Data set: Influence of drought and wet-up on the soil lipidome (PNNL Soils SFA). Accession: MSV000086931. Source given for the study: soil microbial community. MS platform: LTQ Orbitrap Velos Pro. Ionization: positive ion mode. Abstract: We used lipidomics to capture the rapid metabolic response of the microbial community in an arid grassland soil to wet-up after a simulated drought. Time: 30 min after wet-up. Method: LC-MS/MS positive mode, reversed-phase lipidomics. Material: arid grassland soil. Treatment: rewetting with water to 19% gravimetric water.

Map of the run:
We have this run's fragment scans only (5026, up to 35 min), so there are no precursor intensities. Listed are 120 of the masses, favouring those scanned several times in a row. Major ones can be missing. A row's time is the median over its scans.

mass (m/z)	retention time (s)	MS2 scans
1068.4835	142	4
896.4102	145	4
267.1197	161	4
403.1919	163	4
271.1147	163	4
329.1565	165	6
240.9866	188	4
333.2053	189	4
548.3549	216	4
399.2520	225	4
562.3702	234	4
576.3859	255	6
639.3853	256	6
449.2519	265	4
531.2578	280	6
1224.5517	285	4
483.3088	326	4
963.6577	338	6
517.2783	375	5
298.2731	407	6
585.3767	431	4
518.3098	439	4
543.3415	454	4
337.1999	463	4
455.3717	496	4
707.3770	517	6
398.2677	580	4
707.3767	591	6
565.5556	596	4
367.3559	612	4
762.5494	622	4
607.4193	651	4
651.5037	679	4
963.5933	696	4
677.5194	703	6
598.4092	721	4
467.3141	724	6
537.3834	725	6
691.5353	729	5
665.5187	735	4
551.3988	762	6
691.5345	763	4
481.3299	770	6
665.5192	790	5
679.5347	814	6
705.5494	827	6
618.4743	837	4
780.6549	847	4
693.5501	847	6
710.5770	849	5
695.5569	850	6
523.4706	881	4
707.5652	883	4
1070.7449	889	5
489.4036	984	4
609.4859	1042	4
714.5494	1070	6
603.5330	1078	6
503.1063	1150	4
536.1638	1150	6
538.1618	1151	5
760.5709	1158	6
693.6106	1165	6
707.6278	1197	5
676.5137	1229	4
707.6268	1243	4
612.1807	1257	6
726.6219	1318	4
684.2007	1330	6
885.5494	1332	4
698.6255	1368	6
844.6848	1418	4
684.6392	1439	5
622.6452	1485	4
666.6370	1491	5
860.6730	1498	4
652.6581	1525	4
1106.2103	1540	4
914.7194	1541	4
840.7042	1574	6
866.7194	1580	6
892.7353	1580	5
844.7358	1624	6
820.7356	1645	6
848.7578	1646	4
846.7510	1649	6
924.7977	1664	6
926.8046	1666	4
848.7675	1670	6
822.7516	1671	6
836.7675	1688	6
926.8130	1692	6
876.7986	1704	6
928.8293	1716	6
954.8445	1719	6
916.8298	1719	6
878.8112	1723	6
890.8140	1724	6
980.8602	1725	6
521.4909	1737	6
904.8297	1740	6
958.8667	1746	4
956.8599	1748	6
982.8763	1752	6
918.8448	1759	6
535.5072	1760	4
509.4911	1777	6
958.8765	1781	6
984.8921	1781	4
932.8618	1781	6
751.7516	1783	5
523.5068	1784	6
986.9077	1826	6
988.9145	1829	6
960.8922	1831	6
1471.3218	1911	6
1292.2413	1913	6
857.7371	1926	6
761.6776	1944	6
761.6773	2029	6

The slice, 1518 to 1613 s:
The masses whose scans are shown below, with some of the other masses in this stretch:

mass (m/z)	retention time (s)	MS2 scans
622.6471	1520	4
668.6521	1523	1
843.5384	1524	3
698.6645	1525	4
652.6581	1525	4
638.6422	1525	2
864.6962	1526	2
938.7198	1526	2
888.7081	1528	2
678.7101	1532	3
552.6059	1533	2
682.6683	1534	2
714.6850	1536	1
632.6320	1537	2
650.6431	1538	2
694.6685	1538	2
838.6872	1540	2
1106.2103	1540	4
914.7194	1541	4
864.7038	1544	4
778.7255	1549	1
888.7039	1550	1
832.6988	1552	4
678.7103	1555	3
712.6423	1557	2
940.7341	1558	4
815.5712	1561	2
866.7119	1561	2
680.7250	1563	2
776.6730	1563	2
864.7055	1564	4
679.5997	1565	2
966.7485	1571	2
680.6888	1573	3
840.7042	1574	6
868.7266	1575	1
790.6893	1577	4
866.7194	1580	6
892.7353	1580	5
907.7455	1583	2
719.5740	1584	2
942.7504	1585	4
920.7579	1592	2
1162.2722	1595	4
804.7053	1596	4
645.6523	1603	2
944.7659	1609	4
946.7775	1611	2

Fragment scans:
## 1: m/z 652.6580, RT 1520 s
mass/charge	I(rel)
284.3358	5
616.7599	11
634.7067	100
Best ion formula, uncertain: C42H86NO3+. Some main peaks are unassigned, so the spectrum may be mixed.

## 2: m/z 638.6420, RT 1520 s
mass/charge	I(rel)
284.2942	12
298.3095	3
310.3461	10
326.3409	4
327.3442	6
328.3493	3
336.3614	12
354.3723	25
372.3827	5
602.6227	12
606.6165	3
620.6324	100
Probably Cer 41:0;O2, C41H83NO3, as [M+H]+.
Assigned peaks: 284.2942: C18H38NO+; 310.3461: C21H44N+; 326.3409: C21H44NO+; 336.3614: C23H46N+; 354.3723: C23H48NO+; 372.3827: C23H50NO2+; 602.6227: C41H80NO+ loss of 2 H2O; 620.6324: C41H82NO2+ loss of H2O

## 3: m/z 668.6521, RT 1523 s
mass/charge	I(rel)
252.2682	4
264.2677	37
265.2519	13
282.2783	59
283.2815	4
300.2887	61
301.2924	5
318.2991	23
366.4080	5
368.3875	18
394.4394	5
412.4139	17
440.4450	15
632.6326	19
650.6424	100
Probably Cer 42:0;O3, C42H85NO4, as [M+H]+.
Assigned peaks: 252.2682: C17H34N+; 264.2677: C18H34N+; 265.2519: C18H33O+; 282.2783: C18H36NO+; 300.2887: C18H38NO2+; 318.2991: C18H40NO3+; 366.4080: C25H52N+; 368.3875: C24H50NO+; 394.4394: C27H56N+; 412.4139: C26H54NO2+; 440.4450: C28H58NO2+; 632.6326: C42H82NO2+ loss of 2 H2O; 650.6424: C42H84NO3+ loss of H2O

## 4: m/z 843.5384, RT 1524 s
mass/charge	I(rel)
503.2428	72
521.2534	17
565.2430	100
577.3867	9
Best ion formula, uncertain: C53H71N4O5+.
Assigned peaks: 503.2428: C32H31N4O2+; 521.2534: C32H33N4O3+; 565.2430: C33H33N4O5+

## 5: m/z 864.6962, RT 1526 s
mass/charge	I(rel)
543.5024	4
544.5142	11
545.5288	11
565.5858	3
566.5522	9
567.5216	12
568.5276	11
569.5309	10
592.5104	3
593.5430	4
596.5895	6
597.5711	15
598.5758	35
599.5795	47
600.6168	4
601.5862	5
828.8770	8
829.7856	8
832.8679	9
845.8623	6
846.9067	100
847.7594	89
Best ion formula, uncertain: C55H92NO6+. The selected precursor is its M+2 isotope peak.

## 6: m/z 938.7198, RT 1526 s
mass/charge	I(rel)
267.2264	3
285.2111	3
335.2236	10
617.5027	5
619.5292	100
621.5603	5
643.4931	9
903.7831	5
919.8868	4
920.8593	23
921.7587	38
Ion C61H96NO6+, likely [M+NH4]+ of C61H92O6; structure open. Class: Glycerolipids. This scan alone may not settle the call.
Assigned peaks: 619.5292: C39H71O5+; 621.5603: C43H73O2+; 643.4931: C40H67O6+

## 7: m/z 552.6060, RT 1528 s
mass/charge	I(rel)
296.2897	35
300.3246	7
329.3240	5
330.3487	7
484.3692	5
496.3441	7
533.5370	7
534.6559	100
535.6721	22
Likely inorganic or metal-containing ion.

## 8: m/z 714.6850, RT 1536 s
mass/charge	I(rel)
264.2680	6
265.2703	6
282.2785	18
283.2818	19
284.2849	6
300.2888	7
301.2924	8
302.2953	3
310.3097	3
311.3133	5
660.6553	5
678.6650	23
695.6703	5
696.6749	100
Best ion formula, uncertain: C44H90NO5+. The selected precursor is its M+2 isotope peak.

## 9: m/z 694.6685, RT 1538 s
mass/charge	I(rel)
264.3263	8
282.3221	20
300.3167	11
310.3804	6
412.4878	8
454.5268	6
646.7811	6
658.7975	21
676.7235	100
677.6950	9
Ion formula C44H88NO4+; adduct and structure open. This scan alone may not settle the call. Some main peaks are unassigned, so the spectrum may be mixed.

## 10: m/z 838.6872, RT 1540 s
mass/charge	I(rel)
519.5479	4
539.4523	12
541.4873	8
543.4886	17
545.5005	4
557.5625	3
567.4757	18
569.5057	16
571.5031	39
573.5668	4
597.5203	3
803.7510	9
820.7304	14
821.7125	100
Best ion formula, uncertain: C53H92NO6+.

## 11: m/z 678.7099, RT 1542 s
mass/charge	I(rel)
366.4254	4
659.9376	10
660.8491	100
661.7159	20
Likely inorganic or metal-containing ion. This scan alone may not settle the call.

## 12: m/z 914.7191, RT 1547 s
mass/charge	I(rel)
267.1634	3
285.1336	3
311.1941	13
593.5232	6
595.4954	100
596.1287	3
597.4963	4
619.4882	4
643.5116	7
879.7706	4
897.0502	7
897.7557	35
Best ion formula, uncertain: C59H96NO6+. This scan alone may not settle the call.
Assigned peaks: 595.4954: C39H65NO3+•

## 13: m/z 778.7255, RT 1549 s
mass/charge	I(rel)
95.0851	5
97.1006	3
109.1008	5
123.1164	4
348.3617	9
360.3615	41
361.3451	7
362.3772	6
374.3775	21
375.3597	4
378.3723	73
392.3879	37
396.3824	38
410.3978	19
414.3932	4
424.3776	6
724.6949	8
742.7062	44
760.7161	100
Tentatively the lipid Cer 49:2;O4 (C49H95NO5, [M+H]+).
Assigned peaks: 95.0851: C7H11+; 109.1008: C8H13+; 123.1164: C9H15+; 348.3617: C24H46N+; 360.3615: C25H46N+; 361.3451: C25H45O+; 362.3772: C25H48N+; 374.3775: C26H48N+; 378.3723: C25H48NO+; 392.3879: C26H50NO+; 396.3824: C25H50NO2+; 410.3978: C26H52NO2+; 414.3932: C25H52NO3+; 424.3776: C26H50NO3+; 724.6949: C49H90NO2+ loss of 3 H2O; 742.7062: C49H92NO3+ loss of 2 H2O; 760.7161: C49H94NO4+ loss of H2O

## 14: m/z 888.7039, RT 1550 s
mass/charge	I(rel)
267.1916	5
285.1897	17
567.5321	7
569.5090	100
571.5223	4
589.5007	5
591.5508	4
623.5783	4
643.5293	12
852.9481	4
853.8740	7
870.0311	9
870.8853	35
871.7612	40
Best ion formula, uncertain: C57H94NO6+.
Assigned peaks: 567.5321: C36H71O4+; 569.5090: C42H65+; 643.5293: C41H71O5+

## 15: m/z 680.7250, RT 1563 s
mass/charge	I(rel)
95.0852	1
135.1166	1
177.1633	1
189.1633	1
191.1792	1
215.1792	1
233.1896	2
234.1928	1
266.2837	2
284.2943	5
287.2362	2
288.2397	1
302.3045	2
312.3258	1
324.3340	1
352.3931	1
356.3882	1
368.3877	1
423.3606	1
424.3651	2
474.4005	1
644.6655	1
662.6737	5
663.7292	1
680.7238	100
Low-mass fragments fit 135.1166 C10H15+, 95.0852 C7H11+. No formula scored well. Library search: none.

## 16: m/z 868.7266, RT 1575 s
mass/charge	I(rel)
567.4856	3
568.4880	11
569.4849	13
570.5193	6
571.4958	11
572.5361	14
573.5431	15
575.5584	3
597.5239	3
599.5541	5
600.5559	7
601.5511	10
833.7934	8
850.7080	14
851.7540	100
Ion formula C55H96NO6+; adduct and structure open. The selected precursor is its M+2 isotope peak.

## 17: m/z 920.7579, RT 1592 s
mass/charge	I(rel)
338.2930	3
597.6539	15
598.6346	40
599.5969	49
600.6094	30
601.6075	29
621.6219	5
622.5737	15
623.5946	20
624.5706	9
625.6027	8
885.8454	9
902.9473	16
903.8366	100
Best ion formula, uncertain: C59H100NO6+. The selected precursor is its M+2 isotope peak.

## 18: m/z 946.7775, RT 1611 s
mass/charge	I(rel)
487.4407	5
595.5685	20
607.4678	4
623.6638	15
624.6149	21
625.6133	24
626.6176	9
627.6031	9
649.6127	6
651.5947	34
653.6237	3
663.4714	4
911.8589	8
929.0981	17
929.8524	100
Best ion formula, uncertain: C61H102NO6+. The selected precursor is its M+2 isotope peak.

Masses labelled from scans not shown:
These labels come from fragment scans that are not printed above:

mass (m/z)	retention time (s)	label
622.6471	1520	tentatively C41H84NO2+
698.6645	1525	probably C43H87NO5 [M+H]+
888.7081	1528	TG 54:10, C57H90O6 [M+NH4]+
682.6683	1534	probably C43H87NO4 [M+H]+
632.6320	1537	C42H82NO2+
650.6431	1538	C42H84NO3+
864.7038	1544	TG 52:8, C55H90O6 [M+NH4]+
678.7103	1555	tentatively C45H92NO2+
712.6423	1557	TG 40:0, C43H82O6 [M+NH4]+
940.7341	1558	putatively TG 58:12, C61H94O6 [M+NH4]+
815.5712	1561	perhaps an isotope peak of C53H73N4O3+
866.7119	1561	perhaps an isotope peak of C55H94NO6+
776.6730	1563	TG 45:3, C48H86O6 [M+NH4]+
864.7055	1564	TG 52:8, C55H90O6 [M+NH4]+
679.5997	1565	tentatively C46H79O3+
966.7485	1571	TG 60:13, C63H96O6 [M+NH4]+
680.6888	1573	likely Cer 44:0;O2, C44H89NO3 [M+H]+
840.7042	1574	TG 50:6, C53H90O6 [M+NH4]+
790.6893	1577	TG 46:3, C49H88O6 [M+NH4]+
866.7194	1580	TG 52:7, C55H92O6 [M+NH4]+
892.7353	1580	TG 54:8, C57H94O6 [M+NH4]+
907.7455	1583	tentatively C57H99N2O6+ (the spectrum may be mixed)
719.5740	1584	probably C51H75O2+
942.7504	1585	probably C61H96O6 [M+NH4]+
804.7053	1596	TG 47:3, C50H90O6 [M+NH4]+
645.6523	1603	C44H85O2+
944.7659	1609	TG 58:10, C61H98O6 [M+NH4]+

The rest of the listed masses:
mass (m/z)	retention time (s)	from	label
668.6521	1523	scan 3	likely Cer 42:0;O3, C42H85NO4 [M+H]+
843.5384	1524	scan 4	tentatively C53H71N4O5+
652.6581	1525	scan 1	tentatively C42H86NO3+ (the spectrum may be mixed)
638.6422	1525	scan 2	likely Cer 41:0;O2, C41H83NO3 [M+H]+
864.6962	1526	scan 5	perhaps an isotope peak of C55H92NO6+
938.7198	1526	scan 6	probably C61H92O6 [M+NH4]+
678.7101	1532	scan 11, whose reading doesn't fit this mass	unknown
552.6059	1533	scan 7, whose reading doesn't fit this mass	unknown
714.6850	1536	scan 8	perhaps an isotope peak of C44H90NO5+
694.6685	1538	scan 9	probably C44H88NO4+ (the spectrum may be mixed)
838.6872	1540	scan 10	tentatively C53H92NO6+
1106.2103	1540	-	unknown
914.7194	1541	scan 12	tentatively C59H96NO6+
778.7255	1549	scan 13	tentatively Cer 49:2;O4, C49H95NO5 [M+H]+
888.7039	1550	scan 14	tentatively C57H94NO6+
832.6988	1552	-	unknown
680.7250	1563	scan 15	unknown
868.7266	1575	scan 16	perhaps an isotope peak of C55H96NO6+
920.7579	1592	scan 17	perhaps an isotope peak of C59H100NO6+
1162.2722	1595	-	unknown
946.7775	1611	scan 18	perhaps an isotope peak of C61H102NO6+